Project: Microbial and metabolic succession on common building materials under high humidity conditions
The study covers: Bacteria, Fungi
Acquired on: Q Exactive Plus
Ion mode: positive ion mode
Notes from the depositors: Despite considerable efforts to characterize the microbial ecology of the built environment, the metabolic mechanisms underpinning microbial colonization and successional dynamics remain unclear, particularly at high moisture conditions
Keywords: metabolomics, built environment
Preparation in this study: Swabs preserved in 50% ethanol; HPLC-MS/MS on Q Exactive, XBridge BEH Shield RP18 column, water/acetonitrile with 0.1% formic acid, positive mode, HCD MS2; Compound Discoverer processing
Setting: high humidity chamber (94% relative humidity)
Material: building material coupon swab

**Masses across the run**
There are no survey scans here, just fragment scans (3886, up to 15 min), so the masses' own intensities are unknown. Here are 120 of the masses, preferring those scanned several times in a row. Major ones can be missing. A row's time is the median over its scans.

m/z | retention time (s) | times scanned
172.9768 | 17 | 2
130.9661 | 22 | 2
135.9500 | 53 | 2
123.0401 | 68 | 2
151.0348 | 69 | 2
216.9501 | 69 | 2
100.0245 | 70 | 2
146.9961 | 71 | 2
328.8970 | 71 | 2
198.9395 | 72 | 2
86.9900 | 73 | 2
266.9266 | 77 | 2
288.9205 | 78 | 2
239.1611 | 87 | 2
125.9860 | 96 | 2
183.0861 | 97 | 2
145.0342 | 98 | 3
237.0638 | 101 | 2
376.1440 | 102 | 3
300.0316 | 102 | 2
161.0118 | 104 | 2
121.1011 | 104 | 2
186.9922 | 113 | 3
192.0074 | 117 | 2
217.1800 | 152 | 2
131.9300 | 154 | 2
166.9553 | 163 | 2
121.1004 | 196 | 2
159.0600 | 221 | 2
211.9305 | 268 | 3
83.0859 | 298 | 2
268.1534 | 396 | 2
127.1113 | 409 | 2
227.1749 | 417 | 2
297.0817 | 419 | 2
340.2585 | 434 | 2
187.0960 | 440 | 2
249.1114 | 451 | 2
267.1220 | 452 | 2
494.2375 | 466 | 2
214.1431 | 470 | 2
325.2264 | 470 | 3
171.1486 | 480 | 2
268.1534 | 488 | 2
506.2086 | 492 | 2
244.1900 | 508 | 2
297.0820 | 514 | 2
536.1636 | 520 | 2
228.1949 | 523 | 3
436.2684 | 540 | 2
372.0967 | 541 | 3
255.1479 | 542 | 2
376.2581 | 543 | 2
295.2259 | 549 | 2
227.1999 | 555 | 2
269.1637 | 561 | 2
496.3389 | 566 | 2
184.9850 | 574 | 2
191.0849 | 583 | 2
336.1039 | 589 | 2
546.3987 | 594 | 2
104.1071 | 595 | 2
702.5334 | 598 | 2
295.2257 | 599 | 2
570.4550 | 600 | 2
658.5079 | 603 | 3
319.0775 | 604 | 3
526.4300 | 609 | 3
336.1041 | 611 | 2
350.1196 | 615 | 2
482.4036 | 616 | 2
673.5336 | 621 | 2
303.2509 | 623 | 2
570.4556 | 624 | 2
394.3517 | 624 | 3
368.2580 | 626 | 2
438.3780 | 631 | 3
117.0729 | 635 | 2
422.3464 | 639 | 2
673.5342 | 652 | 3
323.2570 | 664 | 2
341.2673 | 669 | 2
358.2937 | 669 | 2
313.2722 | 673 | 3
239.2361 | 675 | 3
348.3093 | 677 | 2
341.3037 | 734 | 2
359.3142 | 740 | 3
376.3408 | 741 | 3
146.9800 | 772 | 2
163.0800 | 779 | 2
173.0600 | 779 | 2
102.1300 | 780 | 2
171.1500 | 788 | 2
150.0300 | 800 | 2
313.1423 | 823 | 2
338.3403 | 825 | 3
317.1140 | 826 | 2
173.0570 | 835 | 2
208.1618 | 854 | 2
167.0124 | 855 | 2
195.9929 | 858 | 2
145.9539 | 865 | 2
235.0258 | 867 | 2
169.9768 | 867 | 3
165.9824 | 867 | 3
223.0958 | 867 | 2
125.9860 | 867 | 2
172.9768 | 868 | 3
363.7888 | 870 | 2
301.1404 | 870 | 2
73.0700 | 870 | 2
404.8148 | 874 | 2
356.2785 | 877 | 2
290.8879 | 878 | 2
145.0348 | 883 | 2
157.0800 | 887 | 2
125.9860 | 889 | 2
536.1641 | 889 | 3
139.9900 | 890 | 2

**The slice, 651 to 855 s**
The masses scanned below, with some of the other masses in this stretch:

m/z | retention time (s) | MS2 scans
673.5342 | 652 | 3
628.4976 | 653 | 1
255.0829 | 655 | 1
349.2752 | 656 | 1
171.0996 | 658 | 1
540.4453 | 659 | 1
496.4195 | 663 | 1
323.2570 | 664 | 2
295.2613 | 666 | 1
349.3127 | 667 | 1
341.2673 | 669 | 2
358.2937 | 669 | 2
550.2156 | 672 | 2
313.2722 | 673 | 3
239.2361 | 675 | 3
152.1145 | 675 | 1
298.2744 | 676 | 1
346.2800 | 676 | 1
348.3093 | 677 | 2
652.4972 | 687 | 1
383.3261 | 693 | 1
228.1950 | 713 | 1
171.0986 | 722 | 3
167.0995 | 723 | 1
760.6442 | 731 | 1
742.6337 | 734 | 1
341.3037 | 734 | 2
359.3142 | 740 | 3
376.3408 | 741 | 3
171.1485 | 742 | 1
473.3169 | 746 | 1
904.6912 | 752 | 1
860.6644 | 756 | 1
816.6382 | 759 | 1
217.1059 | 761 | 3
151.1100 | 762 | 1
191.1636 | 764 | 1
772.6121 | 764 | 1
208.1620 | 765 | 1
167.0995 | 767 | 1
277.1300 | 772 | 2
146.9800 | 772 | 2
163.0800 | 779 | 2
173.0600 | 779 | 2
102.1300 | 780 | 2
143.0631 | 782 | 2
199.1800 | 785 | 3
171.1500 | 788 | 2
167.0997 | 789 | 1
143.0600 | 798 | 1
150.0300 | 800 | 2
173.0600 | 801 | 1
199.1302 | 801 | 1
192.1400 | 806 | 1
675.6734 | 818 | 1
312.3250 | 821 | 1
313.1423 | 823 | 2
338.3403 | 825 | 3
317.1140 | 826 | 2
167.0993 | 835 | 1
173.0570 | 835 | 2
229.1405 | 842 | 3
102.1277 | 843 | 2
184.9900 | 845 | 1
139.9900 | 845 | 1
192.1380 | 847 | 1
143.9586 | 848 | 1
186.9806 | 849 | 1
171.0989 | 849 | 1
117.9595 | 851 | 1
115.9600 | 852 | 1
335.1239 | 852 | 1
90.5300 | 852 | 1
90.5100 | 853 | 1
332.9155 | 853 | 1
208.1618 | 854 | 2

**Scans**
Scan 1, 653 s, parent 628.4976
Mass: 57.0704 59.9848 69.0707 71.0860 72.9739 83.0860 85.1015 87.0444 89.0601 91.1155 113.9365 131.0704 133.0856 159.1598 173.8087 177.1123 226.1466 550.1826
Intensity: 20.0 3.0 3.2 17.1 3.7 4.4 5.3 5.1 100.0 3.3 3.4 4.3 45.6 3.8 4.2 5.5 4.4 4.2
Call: C32H70NO10+; most likely C32H66O10 as [M+NH4]+. No structure assigned. Confidence 0.95. Likely class: Organooxygen compounds.
Ranked candidates for C32H66O10 [M+NH4]+:
- CCCCCCCCCCCCCCOCCOCCOCCOCCOCCOCCOCCOCCOCCO 0.50
- other 0.50
Peak assignments:
- 177.1123 C8H17O4+
- 133.0856 C6H13O3+
- 131.0704 C6H11O3+
- 89.0601 C4H9O2+
- 87.0444 C4H7O2+
- 85.1015 C6H13+
- 83.0860 C6H11+
- 71.0860 C5H11+
- 57.0704 C4H9+

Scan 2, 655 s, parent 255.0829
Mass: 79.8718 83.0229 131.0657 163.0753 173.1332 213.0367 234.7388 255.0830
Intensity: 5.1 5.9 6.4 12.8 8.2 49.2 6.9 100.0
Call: Ion formula probably C10H16NaO6+. Confidence 0.77.
Peak assignments:
- 255.0830 C10H16NaO6+ (precursor)
- 213.0367 C7H10NaO6+ loss of C3H6
- 163.0753 C10H11O2+

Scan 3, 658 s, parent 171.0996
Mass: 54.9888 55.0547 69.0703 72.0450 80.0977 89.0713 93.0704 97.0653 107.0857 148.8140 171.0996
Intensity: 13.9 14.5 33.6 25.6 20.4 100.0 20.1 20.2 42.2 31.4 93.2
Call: By mass alone: 97.0653 C6H9O+.

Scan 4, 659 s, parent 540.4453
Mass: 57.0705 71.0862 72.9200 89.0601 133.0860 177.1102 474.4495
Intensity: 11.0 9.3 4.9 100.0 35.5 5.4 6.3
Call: C28H62NO8+; most likely C28H58O8 as [M+NH4]+. No structure assigned. Confidence 0.91. Likely class: Organooxygen compounds.
Ranked candidates for C28H58O8 [M+NH4]+:
- CCCCCCCCCCCCCCOCCOCCOCCOCCOCCOCCOCCO 0.38
- CCCCCCCCCCCCC(C)OCCOCCOCCOCCOCCOCCOCCO (in silico) 0.08
- other 0.54
Peak assignments:
- 71.0862 C5H11+
- 57.0705 C4H9+

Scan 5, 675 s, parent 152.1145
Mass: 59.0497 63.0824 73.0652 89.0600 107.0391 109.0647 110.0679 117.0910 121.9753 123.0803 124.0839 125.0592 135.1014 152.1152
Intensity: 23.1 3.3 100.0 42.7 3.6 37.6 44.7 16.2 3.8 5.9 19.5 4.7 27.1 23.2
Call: Ion formula probably C10H15O+. The selected precursor is its M+1 isotope peak. Confidence 0.83.

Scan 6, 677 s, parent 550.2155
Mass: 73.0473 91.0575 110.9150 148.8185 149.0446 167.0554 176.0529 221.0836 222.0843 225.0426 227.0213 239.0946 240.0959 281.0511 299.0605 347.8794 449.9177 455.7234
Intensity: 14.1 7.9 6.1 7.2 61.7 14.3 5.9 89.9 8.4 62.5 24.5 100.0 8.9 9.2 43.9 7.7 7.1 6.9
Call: Likely siloxane background ion. Confidence 0.95.

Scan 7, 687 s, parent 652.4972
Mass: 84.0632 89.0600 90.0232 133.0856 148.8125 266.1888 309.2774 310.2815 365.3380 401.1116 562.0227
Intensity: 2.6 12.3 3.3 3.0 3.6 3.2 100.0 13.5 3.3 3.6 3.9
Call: Tentatively CCCCCCCCC=CCCCCCCCC(=O)OCCOCCOCCOCCOCCOCCOCCOCCO or a related isomer (C34H66O10, [M+NH4]+). Confidence 0.57. Likely class: Fatty Acyls.
Peak assignments:
- 309.2774 C20H37O2+

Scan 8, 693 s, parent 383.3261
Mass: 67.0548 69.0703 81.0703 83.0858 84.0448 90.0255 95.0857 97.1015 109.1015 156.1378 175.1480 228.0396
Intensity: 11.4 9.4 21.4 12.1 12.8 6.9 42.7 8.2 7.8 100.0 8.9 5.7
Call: Ion C22H43N2O3+; neutral C22H42N2O3, RDBE 3; structure open.
Peak assignments:
- 175.1480 C13H19+
- 156.1378 C9H18NO+
- 109.1015 C8H13+
- 97.1015 C7H13+
- 95.0857 C7H11+
- 84.0448 C4H6NO+
- 83.0858 C6H11+
- 81.0703 C6H9+
- 69.0703 C5H9+
- 67.0548 C5H7+

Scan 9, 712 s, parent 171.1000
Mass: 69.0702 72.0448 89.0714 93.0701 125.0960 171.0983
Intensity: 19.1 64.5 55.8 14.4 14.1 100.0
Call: Losses from the precursor: CH2O2 to 125.0960. By mass alone: 125.0960 C8H13O+, 93.0701 C7H9+, 69.0702 C5H9+.

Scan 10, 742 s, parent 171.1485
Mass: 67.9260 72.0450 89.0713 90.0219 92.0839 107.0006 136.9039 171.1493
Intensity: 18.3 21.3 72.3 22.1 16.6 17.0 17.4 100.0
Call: By mass alone: 89.0713 C3H9N2O+, 72.0450 C3H6NO+. Tentative formulas, best first: C9H19N2O+, score 0.13.

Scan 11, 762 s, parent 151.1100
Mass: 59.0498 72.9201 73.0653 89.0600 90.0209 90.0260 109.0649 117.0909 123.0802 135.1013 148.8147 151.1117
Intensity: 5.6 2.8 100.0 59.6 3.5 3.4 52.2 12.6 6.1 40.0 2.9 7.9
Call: C10H15O+; most likely C10H14O as [M+H]+. No structure assigned. Confidence 0.74.
Ranked candidates for C10H14O [M+H]+:
- 1s-(-)-Verbenone, CC1=CC(=O)C2CC1C2(C)C 0.18
- 4-oxatetracyclo[6.3.0.02,5.03,7]undecane, C1CC2C3CC4OC3C4C2C1 0.08
- Chrysanthenone, CC1=CCC2C(=O)C1C2(C)C 0.05
- other 0.69
Peak assignments:
- 151.1117 C10H15O+ (precursor)
- 123.0802 C8H11O+ loss of C2H4
- 109.0649 C7H9O+ loss of C3H6
- 73.0653 C4H9O+ loss of C6H6
- 59.0498 C3H7O+ loss of C7H8

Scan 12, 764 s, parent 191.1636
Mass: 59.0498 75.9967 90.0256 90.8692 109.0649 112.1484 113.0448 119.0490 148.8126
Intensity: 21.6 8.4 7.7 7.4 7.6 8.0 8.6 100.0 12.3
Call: Ion formula probably C10H23O3+. The call may need more than this one scan. Much of the strong signal is not assigned to this ion.

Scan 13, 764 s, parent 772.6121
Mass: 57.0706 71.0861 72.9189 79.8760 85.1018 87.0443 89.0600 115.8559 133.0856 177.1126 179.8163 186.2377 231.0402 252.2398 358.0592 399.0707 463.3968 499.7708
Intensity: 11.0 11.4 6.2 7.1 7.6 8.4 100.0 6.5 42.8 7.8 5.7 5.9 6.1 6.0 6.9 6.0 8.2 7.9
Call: Tentatively CCCCCCCCCCCCCCCCCCOCCOCCOCCOCCOCCOCCOCCOCCOCCOCCOCCO or a related isomer (C40H82O12, [M+NH4]+). Confidence 0.53.
Peak assignments:
- 463.3968 C26H55O6+
- 177.1126 C8H17O4+
- 133.0856 C6H13O3+
- 89.0600 C4H9O2+
- 87.0443 C4H7O2+
- 85.1018 C6H13+
- 71.0861 C5H11+
- 57.0706 C4H9+

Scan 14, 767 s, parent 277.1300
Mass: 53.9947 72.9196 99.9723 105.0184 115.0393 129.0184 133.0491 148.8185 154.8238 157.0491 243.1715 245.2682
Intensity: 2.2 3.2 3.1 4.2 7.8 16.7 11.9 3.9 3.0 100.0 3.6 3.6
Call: By mass alone: 129.0184 C5H5O4+, 115.0393 C5H7O3+.

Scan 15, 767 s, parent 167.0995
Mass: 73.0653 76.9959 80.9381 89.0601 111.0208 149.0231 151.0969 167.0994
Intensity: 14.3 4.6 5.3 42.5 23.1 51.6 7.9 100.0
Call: Unassigned.

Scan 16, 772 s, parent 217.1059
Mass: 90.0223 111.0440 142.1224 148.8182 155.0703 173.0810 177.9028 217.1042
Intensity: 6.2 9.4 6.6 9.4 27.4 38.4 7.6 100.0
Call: By mass alone: 155.0703 C8H11O3+, 111.0440 C6H7O2+.

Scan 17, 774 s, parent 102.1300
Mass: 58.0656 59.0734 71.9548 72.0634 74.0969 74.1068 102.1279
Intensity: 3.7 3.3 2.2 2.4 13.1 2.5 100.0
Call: C6H16N+; most likely C6H15N as [M+H]+. No structure assigned. Confidence 0.87. Likely class: Organonitrogen compounds.
Ranked candidates for C6H15N [M+H]+:
- Triethylamine, CCN(CC)CC 0.32
- hexylamine, CCCCCCN 0.23
- other 0.45
Peak assignments:
- 102.1279 C6H16N+ (precursor)
- 74.0969 C4H12N+ loss of C2H4
- 58.0656 C3H8N+ loss of C3H8

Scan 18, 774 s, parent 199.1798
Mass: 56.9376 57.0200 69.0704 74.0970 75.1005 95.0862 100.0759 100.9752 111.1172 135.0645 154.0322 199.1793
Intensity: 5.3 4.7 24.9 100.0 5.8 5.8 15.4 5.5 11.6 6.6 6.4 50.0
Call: C11H23N2O+; most likely C11H22N2O as [M+H]+. No structure assigned. Confidence 0.88. Likely class: Organic carbonic acids and derivatives.
Ranked candidates for C11H22N2O [M+H]+:
- 3-cyclohexyl-1,1-diethylurea, CCN(CC)C(=O)NC1CCCCC1 0.21
- other 0.79
Peak assignments:
- 199.1793 C11H23N2O+ (precursor)
- 111.1172 C8H15+ loss of C3H8N2O
- 100.0759 C5H10NO+ loss of C6H13N
- 95.0862 C7H11+ loss of C4H12N2O
- 74.0970 C4H12N+ loss of C7H11NO
- 69.0704 C5H9+ loss of C6H14N2O

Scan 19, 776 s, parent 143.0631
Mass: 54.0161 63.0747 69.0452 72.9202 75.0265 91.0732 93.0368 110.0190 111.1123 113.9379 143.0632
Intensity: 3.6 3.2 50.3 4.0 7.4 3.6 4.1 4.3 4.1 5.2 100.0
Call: C6H11N2S+; most likely C6H10N2S as [M+H]+. No structure assigned. A better scan would help confirm this. Confidence 0.87.
Ranked candidates for C6H10N2S [M+H]+:
- 3-imidazol-1-ylpropane-1-thiol, SCCCn1ccnc1 0.43
- 1-imidazol-1-ylpropane-2-thiol, CC(S)Cn1ccnc1 0.04
- other 0.53
Peak assignments:
- 143.0632 C6H11N2S+ (precursor)
- 75.0265 C3H7S+ loss of C3H4N2
- 69.0452 C3H5N2+ loss of C3H6S

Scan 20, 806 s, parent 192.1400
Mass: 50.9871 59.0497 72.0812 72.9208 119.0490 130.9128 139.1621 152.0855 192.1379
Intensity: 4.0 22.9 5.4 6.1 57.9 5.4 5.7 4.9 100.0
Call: Ion formula probably C12H18NO+. Confidence 0.82.
Peak assignments:
- 192.1379 C12H18NO+ (precursor)
- 119.0490 C8H7O+ loss of C4H11N
- 72.0812 C4H10N+ loss of C8H8O
- 59.0497 C3H7O+ loss of C9H11N

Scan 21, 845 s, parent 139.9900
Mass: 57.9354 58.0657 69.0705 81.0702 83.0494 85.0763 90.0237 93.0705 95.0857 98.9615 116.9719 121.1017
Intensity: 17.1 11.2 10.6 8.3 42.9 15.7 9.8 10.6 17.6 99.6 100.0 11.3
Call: Likely inorganic or metal-containing ion. A better scan would help confirm this. Confidence 0.76.

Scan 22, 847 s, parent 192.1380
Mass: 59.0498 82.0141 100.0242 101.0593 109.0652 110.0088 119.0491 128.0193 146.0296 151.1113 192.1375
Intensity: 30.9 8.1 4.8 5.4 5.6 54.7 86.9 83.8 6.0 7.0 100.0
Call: Ion formula C12H18NO+; adduct and structure open. A better scan would help confirm this.

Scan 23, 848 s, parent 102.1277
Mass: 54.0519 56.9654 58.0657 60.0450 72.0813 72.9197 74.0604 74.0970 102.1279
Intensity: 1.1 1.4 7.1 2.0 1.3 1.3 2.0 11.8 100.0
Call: C6H16N+; most likely C6H15N as [M+H]+. No structure assigned. Confidence 0.88. Likely class: Organonitrogen compounds.
Ranked candidates for C6H15N [M+H]+:
- Triethylamine, CCN(CC)CC 0.44
- other 0.56
Peak assignments:
- 102.1279 C6H16N+ (precursor)
- 74.0970 C4H12N+ loss of C2H4
- 72.0813 C4H10N+ loss of C2H6
- 58.0657 C3H8N+ loss of C3H8

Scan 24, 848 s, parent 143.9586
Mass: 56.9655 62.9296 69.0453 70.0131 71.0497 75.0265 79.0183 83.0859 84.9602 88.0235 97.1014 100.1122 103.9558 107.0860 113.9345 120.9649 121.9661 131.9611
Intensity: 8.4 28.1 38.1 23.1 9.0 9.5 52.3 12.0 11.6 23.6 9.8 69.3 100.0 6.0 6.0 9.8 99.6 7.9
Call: Likely inorganic or metal-containing ion. Confidence 0.80.

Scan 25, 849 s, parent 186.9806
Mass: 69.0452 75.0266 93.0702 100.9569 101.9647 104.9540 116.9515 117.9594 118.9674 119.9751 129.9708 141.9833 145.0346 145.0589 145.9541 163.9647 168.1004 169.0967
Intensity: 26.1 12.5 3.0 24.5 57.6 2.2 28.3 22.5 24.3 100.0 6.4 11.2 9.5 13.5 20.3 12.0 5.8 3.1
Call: Likely inorganic or metal-containing ion. Confidence 0.80.

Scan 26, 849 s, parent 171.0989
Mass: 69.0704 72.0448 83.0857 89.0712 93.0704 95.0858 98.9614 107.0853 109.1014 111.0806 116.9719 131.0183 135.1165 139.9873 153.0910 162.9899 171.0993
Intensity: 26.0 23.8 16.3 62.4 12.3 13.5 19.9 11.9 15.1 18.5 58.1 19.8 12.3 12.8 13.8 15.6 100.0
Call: Ion formula probably C7H16NaO3+. This ion alone may not settle the call.

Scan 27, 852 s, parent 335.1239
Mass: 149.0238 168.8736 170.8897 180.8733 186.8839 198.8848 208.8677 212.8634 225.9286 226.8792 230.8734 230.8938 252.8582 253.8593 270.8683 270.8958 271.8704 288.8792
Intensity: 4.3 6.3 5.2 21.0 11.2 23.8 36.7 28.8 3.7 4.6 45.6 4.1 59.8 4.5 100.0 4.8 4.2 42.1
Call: Ion formula C19H20NaO4+; adduct and structure open. This ion alone may not settle the call. Much of the strong signal is not assigned to this ion.

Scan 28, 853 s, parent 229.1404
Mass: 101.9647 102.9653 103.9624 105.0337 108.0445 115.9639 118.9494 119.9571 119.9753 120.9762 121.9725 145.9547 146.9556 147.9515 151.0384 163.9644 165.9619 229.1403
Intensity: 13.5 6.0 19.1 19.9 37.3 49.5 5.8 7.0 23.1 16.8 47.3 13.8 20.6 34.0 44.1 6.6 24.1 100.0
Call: Likely inorganic or metal-containing ion. Confidence 0.80.

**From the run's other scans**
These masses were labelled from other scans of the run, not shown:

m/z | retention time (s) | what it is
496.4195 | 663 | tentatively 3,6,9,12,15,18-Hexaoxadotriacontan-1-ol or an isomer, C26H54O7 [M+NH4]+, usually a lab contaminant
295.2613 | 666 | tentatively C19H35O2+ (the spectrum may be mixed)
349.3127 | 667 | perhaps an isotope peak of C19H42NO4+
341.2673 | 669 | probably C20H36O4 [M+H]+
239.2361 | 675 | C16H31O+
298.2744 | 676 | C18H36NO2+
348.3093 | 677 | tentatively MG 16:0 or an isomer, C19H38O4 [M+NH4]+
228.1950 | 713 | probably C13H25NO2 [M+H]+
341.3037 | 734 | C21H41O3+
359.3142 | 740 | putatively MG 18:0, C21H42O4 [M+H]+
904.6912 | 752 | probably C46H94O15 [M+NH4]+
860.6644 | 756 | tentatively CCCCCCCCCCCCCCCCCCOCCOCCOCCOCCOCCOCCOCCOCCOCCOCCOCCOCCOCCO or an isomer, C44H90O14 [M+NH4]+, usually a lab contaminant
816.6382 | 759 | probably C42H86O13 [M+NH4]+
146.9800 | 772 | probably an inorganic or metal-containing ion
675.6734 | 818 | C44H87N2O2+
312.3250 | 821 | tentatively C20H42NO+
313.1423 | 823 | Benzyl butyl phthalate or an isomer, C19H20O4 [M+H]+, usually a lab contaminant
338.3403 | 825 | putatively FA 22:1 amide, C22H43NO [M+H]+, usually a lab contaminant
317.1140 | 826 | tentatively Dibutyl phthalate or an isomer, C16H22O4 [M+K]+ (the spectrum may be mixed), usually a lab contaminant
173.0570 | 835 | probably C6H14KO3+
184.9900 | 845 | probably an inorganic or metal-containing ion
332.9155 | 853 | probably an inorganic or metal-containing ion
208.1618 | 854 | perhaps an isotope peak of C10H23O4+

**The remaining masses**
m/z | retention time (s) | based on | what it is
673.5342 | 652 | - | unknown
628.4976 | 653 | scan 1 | probably C32H66O10 [M+NH4]+
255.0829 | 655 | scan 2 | tentatively C10H16NaO6+
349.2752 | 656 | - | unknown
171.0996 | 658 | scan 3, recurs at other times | unknown (perhaps background, or a peak's tail)
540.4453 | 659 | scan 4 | probably C28H58O8 [M+NH4]+
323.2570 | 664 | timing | probably [M+H-H2O]+ of the molecule that gives 341.2673 (C20H36O4)
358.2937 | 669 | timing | probably [M+NH4]+ of the molecule that gives 341.2673 (C20H36O4)
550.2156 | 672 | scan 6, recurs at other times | probably a siloxane background ion (perhaps background, or a peak's tail)
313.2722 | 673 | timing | probably [M+H-H2O]+ of the molecule that gives 348.3093 (tentatively MG 16:0 or an isomer)
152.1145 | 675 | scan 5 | perhaps an isotope peak of C10H15O+
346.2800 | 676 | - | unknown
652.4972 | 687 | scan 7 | tentatively CCCCCCCCC=CCCCCCCCC(=O)OCCOCCOCCOCCOCCOCCOCCOCCO or an isomer, C34H66O10 [M+NH4]+, usually a lab contaminant
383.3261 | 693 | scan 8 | C22H43N2O3+
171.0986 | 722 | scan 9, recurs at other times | unknown (perhaps background, or a peak's tail)
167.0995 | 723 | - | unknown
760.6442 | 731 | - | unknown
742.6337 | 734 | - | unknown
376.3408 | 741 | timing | probably [M+NH4]+ of the molecule that gives 359.3142 (putatively MG 18:0)
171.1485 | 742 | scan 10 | unknown
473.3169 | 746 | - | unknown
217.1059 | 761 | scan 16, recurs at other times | unknown (perhaps background, or a peak's tail)
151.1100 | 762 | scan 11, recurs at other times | probably C10H14O [M+H]+ (perhaps background, or a peak's tail)
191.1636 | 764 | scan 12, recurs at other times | tentatively C10H23O3+ (the spectrum may be mixed) (perhaps background, or a peak's tail)
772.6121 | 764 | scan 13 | tentatively CCCCCCCCCCCCCCCCCCOCCOCCOCCOCCOCCOCCOCCOCCOCCOCCOCCO or an isomer, C40H82O12 [M+NH4]+, usually a lab contaminant
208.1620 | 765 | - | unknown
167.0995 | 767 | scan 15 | unknown
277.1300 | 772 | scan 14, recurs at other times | unknown (perhaps background, or a peak's tail)
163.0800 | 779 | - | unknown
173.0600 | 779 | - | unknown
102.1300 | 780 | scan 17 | probably C6H15N [M+H]+
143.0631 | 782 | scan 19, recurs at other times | probably C6H10N2S [M+H]+ (perhaps background, or a peak's tail)
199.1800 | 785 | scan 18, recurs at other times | probably C11H22N2O [M+H]+ (perhaps background, or a peak's tail)
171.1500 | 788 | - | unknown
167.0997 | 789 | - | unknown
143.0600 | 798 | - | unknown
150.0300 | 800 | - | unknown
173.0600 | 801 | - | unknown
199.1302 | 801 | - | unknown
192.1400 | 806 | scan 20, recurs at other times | tentatively C12H18NO+ (perhaps background, or a peak's tail)
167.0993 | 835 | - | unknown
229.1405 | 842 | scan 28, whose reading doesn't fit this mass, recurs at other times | unknown (perhaps background, or a peak's tail)
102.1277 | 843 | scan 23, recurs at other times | probably C6H15N [M+H]+ (perhaps background, or a peak's tail)
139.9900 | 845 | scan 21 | probably an inorganic or metal-containing ion
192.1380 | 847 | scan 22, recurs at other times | probably C12H18NO+ (perhaps background, or a peak's tail)
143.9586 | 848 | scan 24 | probably an inorganic or metal-containing ion
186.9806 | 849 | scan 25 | probably an inorganic or metal-containing ion
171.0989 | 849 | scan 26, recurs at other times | tentatively C7H16NaO3+ (perhaps background, or a peak's tail)
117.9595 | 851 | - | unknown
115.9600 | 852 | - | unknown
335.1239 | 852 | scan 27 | probably C19H20NaO4+ (the spectrum may be mixed)
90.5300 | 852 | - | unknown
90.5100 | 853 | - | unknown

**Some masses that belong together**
- At 669 s, 3 masses probably come from one molecule, C20H36O4: 341.2673 [M+H]+, 358.2937 [M+NH4]+ and 323.2570 [M+H-H2O]+.
- At 677 s, 2 masses probably come from one molecule, tentatively MG 16:0 or an isomer (C19H38O4): 348.3093 [M+NH4]+ and 313.2722 [M+H-H2O]+.
- At 740 s, 2 masses probably come from one molecule, putatively MG 18:0 (C21H42O4): 359.3142 [M+H]+ and 376.3408 [M+NH4]+.